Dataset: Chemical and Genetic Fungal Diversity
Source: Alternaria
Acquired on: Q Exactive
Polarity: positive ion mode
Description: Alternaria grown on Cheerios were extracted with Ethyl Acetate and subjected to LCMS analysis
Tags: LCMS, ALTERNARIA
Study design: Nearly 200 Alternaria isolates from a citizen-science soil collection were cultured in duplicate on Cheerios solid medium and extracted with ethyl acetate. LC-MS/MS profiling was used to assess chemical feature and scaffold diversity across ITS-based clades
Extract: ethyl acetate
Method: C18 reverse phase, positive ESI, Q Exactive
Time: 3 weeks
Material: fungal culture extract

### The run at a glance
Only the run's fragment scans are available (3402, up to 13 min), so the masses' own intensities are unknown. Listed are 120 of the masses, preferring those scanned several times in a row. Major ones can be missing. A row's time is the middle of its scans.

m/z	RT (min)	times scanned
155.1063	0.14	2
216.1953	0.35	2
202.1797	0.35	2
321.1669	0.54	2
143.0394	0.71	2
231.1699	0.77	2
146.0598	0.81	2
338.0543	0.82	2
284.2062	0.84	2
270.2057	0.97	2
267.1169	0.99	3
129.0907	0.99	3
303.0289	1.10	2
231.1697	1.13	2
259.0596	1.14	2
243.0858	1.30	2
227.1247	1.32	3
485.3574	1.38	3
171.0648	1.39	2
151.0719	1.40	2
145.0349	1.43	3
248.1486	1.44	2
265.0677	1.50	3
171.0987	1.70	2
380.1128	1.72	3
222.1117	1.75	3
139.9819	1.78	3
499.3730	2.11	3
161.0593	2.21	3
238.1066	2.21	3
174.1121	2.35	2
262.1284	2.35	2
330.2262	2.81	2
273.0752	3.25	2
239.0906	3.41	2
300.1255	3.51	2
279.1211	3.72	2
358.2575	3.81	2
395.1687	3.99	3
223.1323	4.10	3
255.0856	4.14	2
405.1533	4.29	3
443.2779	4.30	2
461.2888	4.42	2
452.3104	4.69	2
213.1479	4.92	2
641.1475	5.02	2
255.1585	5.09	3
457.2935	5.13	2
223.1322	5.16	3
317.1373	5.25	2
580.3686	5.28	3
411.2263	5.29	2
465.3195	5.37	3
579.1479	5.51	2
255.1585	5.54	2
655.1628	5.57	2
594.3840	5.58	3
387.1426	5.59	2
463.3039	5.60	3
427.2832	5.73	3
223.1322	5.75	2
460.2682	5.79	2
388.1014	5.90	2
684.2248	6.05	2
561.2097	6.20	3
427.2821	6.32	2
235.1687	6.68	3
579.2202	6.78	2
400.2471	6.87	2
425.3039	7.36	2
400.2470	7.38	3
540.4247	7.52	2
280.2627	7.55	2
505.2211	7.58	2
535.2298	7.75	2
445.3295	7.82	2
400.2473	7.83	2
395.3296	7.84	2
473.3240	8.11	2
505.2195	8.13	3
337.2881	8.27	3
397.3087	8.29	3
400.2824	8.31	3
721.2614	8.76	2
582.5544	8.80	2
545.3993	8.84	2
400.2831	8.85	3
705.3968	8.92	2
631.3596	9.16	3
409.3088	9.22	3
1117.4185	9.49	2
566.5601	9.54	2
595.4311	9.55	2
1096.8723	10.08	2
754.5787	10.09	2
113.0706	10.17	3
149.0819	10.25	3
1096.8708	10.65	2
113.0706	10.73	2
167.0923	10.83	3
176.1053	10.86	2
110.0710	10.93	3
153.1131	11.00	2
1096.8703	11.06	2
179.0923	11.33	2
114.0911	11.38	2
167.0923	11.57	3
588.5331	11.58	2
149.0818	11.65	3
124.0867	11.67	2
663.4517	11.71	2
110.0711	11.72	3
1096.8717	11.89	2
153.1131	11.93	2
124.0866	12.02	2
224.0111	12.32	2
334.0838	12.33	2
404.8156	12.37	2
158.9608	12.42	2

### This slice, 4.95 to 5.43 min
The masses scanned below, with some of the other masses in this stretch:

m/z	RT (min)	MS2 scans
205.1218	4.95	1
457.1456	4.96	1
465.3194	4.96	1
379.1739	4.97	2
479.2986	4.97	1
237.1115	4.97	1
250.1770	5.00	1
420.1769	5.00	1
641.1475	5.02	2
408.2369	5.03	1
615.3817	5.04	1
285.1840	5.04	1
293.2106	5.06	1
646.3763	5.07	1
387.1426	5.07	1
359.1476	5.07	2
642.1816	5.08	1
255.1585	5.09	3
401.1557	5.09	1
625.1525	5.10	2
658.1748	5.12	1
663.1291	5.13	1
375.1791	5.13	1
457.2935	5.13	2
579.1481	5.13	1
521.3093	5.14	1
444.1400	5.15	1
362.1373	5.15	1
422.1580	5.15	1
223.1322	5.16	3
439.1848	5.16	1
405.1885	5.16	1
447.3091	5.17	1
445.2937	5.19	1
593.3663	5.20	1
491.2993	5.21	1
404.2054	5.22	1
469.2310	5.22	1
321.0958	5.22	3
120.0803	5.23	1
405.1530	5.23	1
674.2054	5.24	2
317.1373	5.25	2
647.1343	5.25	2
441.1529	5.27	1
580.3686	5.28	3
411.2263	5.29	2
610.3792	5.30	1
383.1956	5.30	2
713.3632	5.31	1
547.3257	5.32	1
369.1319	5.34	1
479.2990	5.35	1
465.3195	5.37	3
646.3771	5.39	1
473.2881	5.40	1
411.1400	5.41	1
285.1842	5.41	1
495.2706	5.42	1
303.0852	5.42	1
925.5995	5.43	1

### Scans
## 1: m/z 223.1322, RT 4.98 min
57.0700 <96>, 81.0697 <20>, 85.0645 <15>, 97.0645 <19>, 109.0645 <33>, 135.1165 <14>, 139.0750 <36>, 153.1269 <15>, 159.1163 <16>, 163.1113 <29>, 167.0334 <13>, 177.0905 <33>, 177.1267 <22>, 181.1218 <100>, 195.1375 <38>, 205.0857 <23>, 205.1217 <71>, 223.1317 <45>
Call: The ion is C13H19O3+.
Assigned peaks:
  57.0700: C4H9+
  81.0697: C6H9+
  85.0645: C5H9O+
  97.0645: C6H9O+
  109.0645: C7H9O+
  135.1165: C10H15+
  139.0750: C8H11O2+
  153.1269: C10H17O+
  159.1163: C12H15+
  163.1113: C11H15O+
  177.0905: C11H13O2+
  177.1267: C12H17O+
  181.1218: C11H17O2+
  195.1375: C12H19O2+
  205.1217: C13H17O2+
  223.1317: precursor

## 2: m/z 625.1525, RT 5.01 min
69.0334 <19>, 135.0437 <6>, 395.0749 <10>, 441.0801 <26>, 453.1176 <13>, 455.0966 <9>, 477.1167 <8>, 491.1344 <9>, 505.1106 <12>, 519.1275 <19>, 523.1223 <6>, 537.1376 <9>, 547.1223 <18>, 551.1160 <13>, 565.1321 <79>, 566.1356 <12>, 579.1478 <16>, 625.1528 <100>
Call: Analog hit: Blennolide H | COC(=O)C1(C2OC(=O)CC2C)CC(=O)c2c(ccc(-c3ccc4c(c3O)C(=O)CC(C(=O)OC)(C3OC(=O)CC3C)O4)c2O)O1 | [M+H]+ | delta -14.0157 | -CH2. That gives C31H28O14 ([M+H]+). The link is tentative.
Assigned peaks:
  395.0749: C21H15O8+
  441.0801: C22H17O10+
  453.1176: C24H21O9+
  455.0966: C23H19O10+
  477.1167: C26H21O9+
  505.1106: C27H21O10+
  519.1275: C28H23O10+
  523.1223: C27H23O11+
  537.1376: C28H25O11+
  547.1223: C29H23O11+
  551.1160: C28H23O12+
  565.1321: C29H25O12+
  579.1478: C30H27O12+
  625.1528: precursor

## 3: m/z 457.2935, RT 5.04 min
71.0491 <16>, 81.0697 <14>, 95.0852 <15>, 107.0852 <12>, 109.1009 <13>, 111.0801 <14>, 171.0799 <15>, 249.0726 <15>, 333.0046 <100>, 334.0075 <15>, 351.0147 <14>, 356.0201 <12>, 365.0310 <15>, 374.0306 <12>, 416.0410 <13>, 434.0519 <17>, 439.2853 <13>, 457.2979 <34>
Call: Ion formula probably C28H41O5+. Much of the strong signal is not assigned to this ion.

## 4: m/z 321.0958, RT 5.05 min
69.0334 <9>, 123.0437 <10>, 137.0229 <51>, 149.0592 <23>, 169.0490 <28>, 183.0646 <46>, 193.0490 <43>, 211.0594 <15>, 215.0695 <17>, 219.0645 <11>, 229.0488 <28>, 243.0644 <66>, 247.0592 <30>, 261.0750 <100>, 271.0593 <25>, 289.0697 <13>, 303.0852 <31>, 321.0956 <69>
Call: The ion is C16H17O7+. Class: Benzopyrans.
Assigned peaks:
  69.0334: C4H5O+
  123.0437: C7H7O2+
  137.0229: C7H5O3+
  149.0592: C9H9O2+
  169.0490: C8H9O4+
  183.0646: C9H11O4+
  193.0490: C10H9O4+
  211.0594: C10H11O5+
  215.0695: C13H11O3+
  219.0645: C12H11O4+
  229.0488: C13H9O4+
  243.0644: C14H11O4+
  247.0592: C13H11O5+
  261.0750: C14H13O5+
  271.0593: C15H11O5+
  289.0697: C15H13O6+
  303.0852: C16H15O6+
  321.0956: precursor

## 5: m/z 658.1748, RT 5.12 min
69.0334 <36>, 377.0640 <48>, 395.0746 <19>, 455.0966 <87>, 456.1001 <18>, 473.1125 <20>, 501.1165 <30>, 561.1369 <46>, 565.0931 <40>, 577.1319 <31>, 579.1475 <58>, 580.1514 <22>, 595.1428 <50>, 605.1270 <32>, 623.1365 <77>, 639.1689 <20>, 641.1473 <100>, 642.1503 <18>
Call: Ion formula probably C31H32NO15+. Class: Benzopyrans.
Assigned peaks:
  69.0334: C4H5O+
  377.0640: C21H13O7+
  395.0746: C21H15O8+
  455.0966: C23H19O10+
  501.1165: C28H21O9+
  561.1369: C30H25O11+
  577.1319: C30H25O12+
  579.1475: C30H27O12+
  595.1428: C30H27O13+
  605.1270: C31H25O13+
  623.1365: C31H27O14+
  641.1473: C31H29O15+

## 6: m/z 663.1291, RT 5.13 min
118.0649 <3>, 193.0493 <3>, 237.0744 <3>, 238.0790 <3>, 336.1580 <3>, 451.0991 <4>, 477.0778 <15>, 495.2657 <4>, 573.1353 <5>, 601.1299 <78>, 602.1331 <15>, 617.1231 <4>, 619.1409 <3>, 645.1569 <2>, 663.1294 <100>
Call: Ion C31H28NaO15+, likely [M+Na]+ of C31H28O15; structure open. Another ion of the same compound would help confirm this.
Assigned peaks:
  193.0493: C10H9O4+
  451.0991: C22H20NaO9+
  477.0778: C23H18NaO10+
  601.1299: C30H26NaO12+
  617.1231: C30H26NaO13+
  663.1294: precursor

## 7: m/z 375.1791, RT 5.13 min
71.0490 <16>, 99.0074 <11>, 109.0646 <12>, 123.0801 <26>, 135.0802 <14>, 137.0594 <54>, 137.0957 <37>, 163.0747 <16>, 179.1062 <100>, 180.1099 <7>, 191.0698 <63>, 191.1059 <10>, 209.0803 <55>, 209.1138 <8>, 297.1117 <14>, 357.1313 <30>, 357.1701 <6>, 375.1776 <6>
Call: The ion is C21H27O6+.
Assigned peaks:
  71.0490: C4H7O+
  99.0074: C4H3O3+
  109.0646: C7H9O+
  123.0801: C8H11O+
  135.0802: C9H11O+
  137.0594: C8H9O2+
  137.0957: C9H13O+
  163.0747: C10H11O2+
  179.1062: C11H15O2+
  191.0698: C11H11O3+
  191.1059: C12H15O2+
  209.0803: C11H13O4+
  297.1117: C18H17O4+
  357.1701: C21H25O5+
  375.1776: precursor

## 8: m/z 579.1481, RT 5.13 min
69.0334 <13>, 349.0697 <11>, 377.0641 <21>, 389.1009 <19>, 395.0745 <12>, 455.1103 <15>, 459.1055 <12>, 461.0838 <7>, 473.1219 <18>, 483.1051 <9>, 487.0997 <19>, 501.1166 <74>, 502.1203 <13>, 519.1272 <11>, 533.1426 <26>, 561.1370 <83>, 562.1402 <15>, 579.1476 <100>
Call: The ion is C30H27O12+.
Assigned peaks:
  69.0334: C4H5O+
  349.0697: C20H13O6+
  377.0641: C21H13O7+
  389.1009: C23H17O6+
  395.0745: C21H15O8+
  455.1103: C27H19O7+
  459.1055: C26H19O8+
  461.0838: C25H17O9+
  473.1219: C27H21O8+
  483.1051: C28H19O8+
  487.0997: C27H19O9+
  501.1166: C28H21O9+
  519.1272: C28H23O10+
  533.1426: C29H25O10+
  561.1370: C30H25O11+
  579.1476: precursor

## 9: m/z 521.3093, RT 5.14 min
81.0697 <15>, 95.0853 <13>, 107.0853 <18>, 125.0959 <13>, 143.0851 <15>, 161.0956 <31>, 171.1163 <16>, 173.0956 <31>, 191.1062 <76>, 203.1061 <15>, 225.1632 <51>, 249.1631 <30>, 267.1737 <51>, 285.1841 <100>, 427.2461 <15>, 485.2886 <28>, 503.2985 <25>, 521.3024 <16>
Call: The ion is C29H45O8+.
Assigned peaks:
  81.0697: C6H9+
  95.0853: C7H11+
  107.0853: C8H11+
  125.0959: C8H13O+
  143.0851: C11H11+
  161.0956: C11H13O+
  171.1163: C13H15+
  173.0956: C12H13O+
  191.1062: C12H15O2+
  203.1061: C13H15O2+
  225.1632: C17H21+
  249.1631: C19H21+
  267.1737: C19H23O+
  285.1841: C19H25O2+
  427.2461: C26H35O5+
  485.2886: C29H41O6+
  503.2985: C29H43O7+

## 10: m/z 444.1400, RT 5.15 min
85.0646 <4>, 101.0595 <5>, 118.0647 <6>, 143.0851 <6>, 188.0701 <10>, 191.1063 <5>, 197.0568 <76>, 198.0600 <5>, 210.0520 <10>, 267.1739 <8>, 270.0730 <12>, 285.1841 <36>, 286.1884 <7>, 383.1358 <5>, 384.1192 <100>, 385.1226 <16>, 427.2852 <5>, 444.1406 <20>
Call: Ion formula probably C24H23NNaO6+.
Assigned peaks:
  85.0646: C5H9O+
  101.0595: C5H9O2+
  118.0647: C8H8N+
  143.0851: C11H11+
  188.0701: C11H10NO2+
  191.1063: C12H15O2+
  197.0568: C11H10NaO2+
  210.0520: C11H9NNaO2+
  270.0730: C13H13NNaO4+
  384.1192: C22H19NNaO4+
  444.1406: precursor

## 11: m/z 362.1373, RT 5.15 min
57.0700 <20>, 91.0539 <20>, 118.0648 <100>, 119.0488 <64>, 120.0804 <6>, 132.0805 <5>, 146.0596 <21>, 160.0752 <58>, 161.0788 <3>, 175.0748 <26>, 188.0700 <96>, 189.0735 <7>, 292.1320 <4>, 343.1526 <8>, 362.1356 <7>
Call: Ion C22H20NO4+, likely [M+H]+ of C22H19NO4; structure open.
Assigned peaks:
  57.0700: C4H9+
  91.0539: C7H7+
  118.0648: C8H8N+
  119.0488: C8H7O+
  120.0804: C8H10N+
  132.0805: C9H10N+
  146.0596: C9H8NO+
  160.0752: C10H10NO+
  175.0748: C11H11O2+
  188.0700: C11H10NO2+
  292.1320: C19H18NO2+
  362.1356: precursor

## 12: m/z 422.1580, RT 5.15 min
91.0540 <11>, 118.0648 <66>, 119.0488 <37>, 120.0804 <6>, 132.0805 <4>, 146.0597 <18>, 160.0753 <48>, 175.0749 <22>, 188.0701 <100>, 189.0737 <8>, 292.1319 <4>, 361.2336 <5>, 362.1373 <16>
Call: Ion formula probably C24H24NO6+. Another ion of the same compound would help confirm this.
Assigned peaks:
  91.0540: C7H7+
  118.0648: C8H8N+
  119.0488: C8H7O+
  120.0804: C8H10N+
  146.0597: C9H8NO+
  160.0753: C10H10NO+
  175.0749: C11H11O2+
  188.0701: C11H10NO2+
  362.1373: C22H20NO4+

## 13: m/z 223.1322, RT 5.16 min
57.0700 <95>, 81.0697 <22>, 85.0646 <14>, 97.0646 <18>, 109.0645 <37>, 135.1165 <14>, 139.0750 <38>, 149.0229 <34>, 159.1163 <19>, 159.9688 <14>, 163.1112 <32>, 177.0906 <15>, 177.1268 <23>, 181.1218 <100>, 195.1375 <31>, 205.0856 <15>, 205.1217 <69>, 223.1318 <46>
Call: The ion is C13H19O3+.
Assigned peaks:
  57.0700: C4H9+
  81.0697: C6H9+
  85.0646: C5H9O+
  97.0646: C6H9O+
  109.0645: C7H9O+
  135.1165: C10H15+
  139.0750: C8H11O2+
  159.1163: C12H15+
  163.1112: C11H15O+
  177.0906: C11H13O2+
  177.1268: C12H17O+
  181.1218: C11H17O2+
  195.1375: C12H19O2+
  205.1217: C13H17O2+
  223.1318: precursor

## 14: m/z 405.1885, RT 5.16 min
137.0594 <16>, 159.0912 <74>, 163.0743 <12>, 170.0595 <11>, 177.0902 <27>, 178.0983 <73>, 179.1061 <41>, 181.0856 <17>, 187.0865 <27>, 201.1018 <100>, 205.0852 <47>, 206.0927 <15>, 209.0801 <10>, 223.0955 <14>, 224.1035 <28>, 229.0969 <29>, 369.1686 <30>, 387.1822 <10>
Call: Ion formula probably C22H29O7+. A better scan would help confirm this.
Assigned peaks:
  137.0594: C8H9O2+
  163.0743: C10H11O2+
  177.0902: C11H13O2+
  178.0983: C11H14O2+•
  179.1061: C11H15O2+
  181.0856: C10H13O3+
  205.0852: C12H13O3+
  206.0927: C12H14O3+•
  209.0801: C11H13O4+
  223.0955: C12H15O4+
  224.1035: C12H16O4+•
  369.1686: C22H25O5+

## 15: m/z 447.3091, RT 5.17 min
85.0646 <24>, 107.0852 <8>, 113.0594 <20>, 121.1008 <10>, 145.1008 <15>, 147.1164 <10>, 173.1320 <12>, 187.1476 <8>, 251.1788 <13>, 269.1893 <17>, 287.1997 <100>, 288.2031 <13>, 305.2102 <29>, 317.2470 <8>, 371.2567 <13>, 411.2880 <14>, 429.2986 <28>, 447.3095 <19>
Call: The ion is C27H43O5+.
Assigned peaks:
  85.0646: C5H9O+
  107.0852: C8H11+
  113.0594: C6H9O2+
  121.1008: C9H13+
  145.1008: C11H13+
  147.1164: C11H15+
  173.1320: C13H17+
  187.1476: C14H19+
  269.1893: C19H25O+
  287.1997: C19H27O2+
  305.2102: C19H29O3+
  317.2470: C21H33O2+
  371.2567: C24H35O3+
  411.2880: C27H39O3+
  429.2986: C27H41O4+
  447.3095: precursor

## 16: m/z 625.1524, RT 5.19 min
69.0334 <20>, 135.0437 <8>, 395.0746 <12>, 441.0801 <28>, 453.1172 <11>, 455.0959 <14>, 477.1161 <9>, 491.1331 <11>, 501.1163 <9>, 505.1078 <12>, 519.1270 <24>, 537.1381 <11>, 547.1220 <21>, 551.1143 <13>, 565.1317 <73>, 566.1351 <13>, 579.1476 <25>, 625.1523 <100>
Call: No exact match. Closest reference: Blennolide H, COC(=O)C1(C2OC(=O)CC2C)CC(=O)c2c(ccc(-c3ccc4c(c3O)C(=O)CC(C(=O)OC)(C3OC(=O)CC3C)O4)c2O)O1 ([M+H]+ 639.1708), shifted by -14.0157 (-CH2). So [M+H]+ of C31H28O14. The formula is firmer than the structure.
Assigned peaks:
  395.0746: C21H15O8+
  441.0801: C22H17O10+
  453.1172: C24H21O9+
  455.0959: C23H19O10+
  477.1161: C26H21O9+
  491.1331: C27H23O9+
  501.1163: C28H21O9+
  519.1270: C28H23O10+
  537.1381: C28H25O11+
  547.1220: C29H23O11+
  565.1317: C29H25O12+
  579.1476: C30H27O12+
  625.1523: precursor

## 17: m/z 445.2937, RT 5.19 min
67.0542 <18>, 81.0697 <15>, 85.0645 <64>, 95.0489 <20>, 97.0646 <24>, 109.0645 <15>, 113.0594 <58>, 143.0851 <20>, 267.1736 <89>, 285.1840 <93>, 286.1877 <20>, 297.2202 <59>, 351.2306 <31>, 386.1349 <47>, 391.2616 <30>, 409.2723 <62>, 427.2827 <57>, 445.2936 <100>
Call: The ion is C27H41O5+.
Assigned peaks:
  67.0542: C5H7+
  81.0697: C6H9+
  85.0645: C5H9O+
  95.0489: C6H7O+
  97.0646: C6H9O+
  109.0645: C7H9O+
  113.0594: C6H9O2+
  143.0851: C11H11+
  267.1736: C19H23O+
  285.1840: C19H25O2+
  297.2202: C21H29O+
  351.2306: C24H31O2+
  391.2616: C27H35O2+
  409.2723: C27H37O3+
  427.2827: C27H39O4+
  445.2936: precursor

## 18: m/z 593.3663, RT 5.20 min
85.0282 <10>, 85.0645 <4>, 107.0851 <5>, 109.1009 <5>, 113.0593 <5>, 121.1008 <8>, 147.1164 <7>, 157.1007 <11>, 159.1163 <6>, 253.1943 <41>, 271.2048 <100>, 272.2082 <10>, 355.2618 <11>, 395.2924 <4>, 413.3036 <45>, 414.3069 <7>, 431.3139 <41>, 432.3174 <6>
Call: Ion C33H53O9+, likely [M+H]+ of C33H52O9; structure open. Class: Steroids and steroid derivatives.
Assigned peaks:
  85.0282: C4H5O2+
  85.0645: C5H9O+
  107.0851: C8H11+
  109.1009: C8H13+
  113.0593: C6H9O2+
  121.1008: C9H13+
  147.1164: C11H15+
  157.1007: C12H13+
  159.1163: C12H15+
  253.1943: C19H25+
  271.2048: C19H27O+
  355.2618: C24H35O2+
  395.2924: C27H39O2+
  413.3036: C27H41O3+
  431.3139: C27H43O4+

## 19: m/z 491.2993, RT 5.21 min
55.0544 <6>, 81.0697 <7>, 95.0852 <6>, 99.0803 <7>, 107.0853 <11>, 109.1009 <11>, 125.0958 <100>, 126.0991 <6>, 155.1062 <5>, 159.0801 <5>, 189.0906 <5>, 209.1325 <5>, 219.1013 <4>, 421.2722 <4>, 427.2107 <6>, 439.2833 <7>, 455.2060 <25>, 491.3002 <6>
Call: Ion formula probably C28H43O7+.
Assigned peaks:
  55.0544: C4H7+
  81.0697: C6H9+
  95.0852: C7H11+
  99.0803: C6H11O+
  107.0853: C8H11+
  109.1009: C8H13+
  125.0958: C8H13O+
  155.1062: C9H15O2+
  159.0801: C11H11O+
  189.0906: C12H13O2+
  209.1325: C16H17+
  219.1013: C13H15O3+
  491.3002: precursor

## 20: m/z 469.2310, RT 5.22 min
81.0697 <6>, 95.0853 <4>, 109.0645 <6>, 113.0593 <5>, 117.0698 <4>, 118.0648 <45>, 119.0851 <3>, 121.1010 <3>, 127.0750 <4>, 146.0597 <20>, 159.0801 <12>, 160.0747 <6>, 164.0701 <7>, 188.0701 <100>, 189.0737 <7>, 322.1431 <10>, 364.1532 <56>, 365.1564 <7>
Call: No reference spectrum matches. Formula candidates: C26H33N2O6+, score 0.19. Small ions: 118.0648 C8H8N+, 113.0593 C6H9O2+, 109.0645 C7H9O+, 81.0697 C6H9+.

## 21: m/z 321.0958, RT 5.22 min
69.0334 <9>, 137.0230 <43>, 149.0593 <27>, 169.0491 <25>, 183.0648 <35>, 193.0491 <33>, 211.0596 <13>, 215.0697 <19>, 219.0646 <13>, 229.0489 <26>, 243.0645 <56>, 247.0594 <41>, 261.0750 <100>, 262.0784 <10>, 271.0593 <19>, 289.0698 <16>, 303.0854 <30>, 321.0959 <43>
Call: Ion C16H17O7+, likely [M+H]+ of C16H16O7; structure open. Class: Benzopyrans.
Chance of each structure for C16H16O7 [M+H]+:
  20% 11-Deoxyblennolide D, COC(=O)C1(C2OC(=O)CC2C)CC(=O)c2c(O)cccc2O1
  12% COC(=O)C12Oc3cccc(O)c3C(=O)C1=C(O)CC(C)C2O
  68% not listed
Assigned peaks:
  69.0334: C4H5O+
  137.0230: C7H5O3+
  149.0593: C9H9O2+
  169.0491: C8H9O4+
  183.0648: C9H11O4+
  193.0491: C10H9O4+
  211.0596: C10H11O5+
  215.0697: C13H11O3+
  219.0646: C12H11O4+
  229.0489: C13H9O4+
  243.0645: C14H11O4+
  247.0594: C13H11O5+
  261.0750: C14H13O5+
  271.0593: C15H11O5+
  289.0698: C15H13O6+
  303.0854: C16H15O6+
  321.0959: precursor

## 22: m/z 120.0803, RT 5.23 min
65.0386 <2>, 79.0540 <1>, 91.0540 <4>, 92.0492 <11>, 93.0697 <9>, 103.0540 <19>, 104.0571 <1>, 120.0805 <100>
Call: The ion is C8H10N+.
Assigned peaks:
  65.0386: C5H5+
  79.0540: C6H7+
  91.0540: C7H7+
  92.0492: C6H6N+
  93.0697: C7H9+
  103.0540: C8H7+
  120.0805: precursor

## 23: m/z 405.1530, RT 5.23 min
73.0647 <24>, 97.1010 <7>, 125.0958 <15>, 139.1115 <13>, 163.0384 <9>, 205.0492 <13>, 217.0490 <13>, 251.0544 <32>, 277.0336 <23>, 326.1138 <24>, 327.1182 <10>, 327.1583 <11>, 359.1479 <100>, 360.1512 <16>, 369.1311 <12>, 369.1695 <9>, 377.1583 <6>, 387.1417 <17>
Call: Ion C21H25O8+, likely [M+H]+ of C21H24O8; structure open.
Assigned peaks:
  73.0647: C4H9O+
  97.1010: C7H13+
  125.0958: C8H13O+
  139.1115: C9H15O+
  163.0384: C9H7O3+
  205.0492: C11H9O4+
  217.0490: C12H9O4+
  251.0544: C12H11O6+
  277.0336: C13H9O7+
  326.1138: C19H18O5+•
  327.1583: C20H23O4+
  359.1479: C20H23O6+
  369.1311: C21H21O6+
  377.1583: C20H25O7+
  387.1417: C21H23O7+

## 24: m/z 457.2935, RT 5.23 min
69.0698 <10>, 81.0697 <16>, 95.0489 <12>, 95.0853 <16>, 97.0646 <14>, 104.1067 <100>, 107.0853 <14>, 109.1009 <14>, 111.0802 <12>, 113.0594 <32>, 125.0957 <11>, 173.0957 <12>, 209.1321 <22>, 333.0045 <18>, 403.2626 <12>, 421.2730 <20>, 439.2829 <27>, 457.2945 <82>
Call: Ion formula probably C28H41O5+.
Assigned peaks:
  69.0698: C5H9+
  81.0697: C6H9+
  95.0489: C6H7O+
  95.0853: C7H11+
  97.0646: C6H9O+
  107.0853: C8H11+
  109.1009: C8H13+
  111.0802: C7H11O+
  113.0594: C6H9O2+
  125.0957: C8H13O+
  173.0957: C12H13O+
  209.1321: C16H17+
  403.2626: C28H35O2+
  421.2730: C28H37O3+
  439.2829: C28H39O4+
  457.2945: precursor

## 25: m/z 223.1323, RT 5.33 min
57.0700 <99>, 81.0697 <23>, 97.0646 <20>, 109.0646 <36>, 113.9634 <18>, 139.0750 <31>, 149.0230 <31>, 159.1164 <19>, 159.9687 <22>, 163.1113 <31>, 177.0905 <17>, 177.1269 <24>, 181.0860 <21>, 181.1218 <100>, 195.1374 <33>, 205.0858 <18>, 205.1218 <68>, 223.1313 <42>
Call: The ion is C13H19O3+.
Assigned peaks:
  57.0700: C4H9+
  81.0697: C6H9+
  97.0646: C6H9O+
  109.0646: C7H9O+
  139.0750: C8H11O2+
  159.1164: C12H15+
  163.1113: C11H15O+
  177.0905: C11H13O2+
  177.1269: C12H17O+
  181.0860: C10H13O3+
  181.1218: C11H17O2+
  195.1374: C12H19O2+
  205.1218: C13H17O2+
  223.1313: precursor

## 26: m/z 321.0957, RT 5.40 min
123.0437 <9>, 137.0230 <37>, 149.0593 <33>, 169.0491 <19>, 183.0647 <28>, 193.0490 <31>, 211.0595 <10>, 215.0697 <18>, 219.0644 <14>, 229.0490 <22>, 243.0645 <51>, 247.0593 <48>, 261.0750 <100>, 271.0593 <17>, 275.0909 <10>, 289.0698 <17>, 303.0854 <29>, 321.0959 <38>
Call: Ion C16H17O7+, likely [M+H]+ of C16H16O7; structure open. Class: Benzopyrans.
Chance of each structure for C16H16O7 [M+H]+:
  9% Blennolide B, COC(=O)C12Oc3cccc(O)c3C(O)=C1C(=O)CC(C)C2O
  4% 11-Deoxyblennolide D, COC(=O)C1(C2OC(=O)CC2C)CC(=O)c2c(O)cccc2O1
  87% not listed
Assigned peaks:
  123.0437: C7H7O2+
  137.0230: C7H5O3+
  149.0593: C9H9O2+
  169.0491: C8H9O4+
  183.0647: C9H11O4+
  193.0490: C10H9O4+
  211.0595: C10H11O5+
  215.0697: C13H11O3+
  219.0644: C12H11O4+
  229.0490: C13H9O4+
  243.0645: C14H11O4+
  247.0593: C13H11O5+
  261.0750: C14H13O5+
  271.0593: C15H11O5+
  275.0909: C15H15O5+
  289.0698: C15H13O6+
  303.0854: C16H15O6+
  321.0959: precursor

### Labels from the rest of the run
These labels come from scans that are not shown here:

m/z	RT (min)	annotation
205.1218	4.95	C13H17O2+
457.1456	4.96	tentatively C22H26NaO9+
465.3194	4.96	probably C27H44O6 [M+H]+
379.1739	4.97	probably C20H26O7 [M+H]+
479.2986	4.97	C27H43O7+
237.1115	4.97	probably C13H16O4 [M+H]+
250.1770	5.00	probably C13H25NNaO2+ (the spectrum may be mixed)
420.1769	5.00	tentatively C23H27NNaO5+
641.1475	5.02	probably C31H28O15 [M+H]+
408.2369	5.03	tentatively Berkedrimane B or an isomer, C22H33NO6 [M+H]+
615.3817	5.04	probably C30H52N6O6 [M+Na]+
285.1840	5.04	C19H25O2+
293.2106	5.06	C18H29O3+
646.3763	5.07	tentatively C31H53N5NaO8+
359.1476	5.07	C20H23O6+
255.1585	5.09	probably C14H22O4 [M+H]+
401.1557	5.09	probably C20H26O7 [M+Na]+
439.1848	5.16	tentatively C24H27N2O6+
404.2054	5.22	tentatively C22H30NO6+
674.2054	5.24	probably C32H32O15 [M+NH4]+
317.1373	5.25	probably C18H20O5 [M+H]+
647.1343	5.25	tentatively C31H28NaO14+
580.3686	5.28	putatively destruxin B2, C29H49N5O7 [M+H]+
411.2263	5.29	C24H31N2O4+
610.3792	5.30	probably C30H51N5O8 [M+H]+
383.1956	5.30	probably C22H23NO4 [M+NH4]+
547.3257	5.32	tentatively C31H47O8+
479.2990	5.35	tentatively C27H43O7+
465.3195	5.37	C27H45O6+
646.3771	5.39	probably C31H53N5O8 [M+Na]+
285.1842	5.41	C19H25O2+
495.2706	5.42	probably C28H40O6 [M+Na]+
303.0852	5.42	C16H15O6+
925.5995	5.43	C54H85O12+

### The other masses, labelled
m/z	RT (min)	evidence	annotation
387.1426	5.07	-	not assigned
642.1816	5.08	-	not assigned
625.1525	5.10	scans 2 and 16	probably C31H28O14 [M+H]+
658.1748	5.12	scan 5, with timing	probably [M+NH4]+ of the molecule that gives 663.1291 (C31H28O15)
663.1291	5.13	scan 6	probably C31H28O15 [M+Na]+
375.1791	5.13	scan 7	C21H27O6+
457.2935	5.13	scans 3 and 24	tentatively C28H41O5+ (the spectrum may be mixed)
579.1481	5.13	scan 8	C30H27O12+
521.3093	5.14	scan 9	C29H45O8+
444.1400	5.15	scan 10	tentatively C24H23NNaO6+
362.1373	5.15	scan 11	probably C22H19NO4 [M+H]+
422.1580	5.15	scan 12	tentatively C24H24NO6+
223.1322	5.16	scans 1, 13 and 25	C13H19O3+
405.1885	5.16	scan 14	tentatively C22H29O7+
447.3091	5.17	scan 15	C27H43O5+
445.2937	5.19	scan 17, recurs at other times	C27H41O5+ (perhaps background, or a peak's tail)
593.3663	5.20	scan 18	probably C33H52O9 [M+H]+
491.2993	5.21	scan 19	tentatively C28H43O7+
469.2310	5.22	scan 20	not assigned
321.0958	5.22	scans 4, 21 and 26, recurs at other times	probably C16H16O7 [M+H]+ (perhaps background, or a peak's tail)
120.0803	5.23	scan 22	C8H10N+
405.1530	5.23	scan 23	probably C21H24O8 [M+H]+
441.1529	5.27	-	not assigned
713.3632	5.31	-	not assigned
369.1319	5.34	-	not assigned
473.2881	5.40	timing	probably [M+H]+ of the molecule that gives 495.2706 (C28H40O6)
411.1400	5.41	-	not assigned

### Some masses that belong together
- At 5.13 min, 2 masses probably come from one molecule, C31H28O15: 663.1291 [M+Na]+ and 658.1748 [M+NH4]+.
- At 5.42 min, 2 masses probably come from one molecule, C28H40O6: 495.2706 [M+Na]+ and 473.2881 [M+H]+.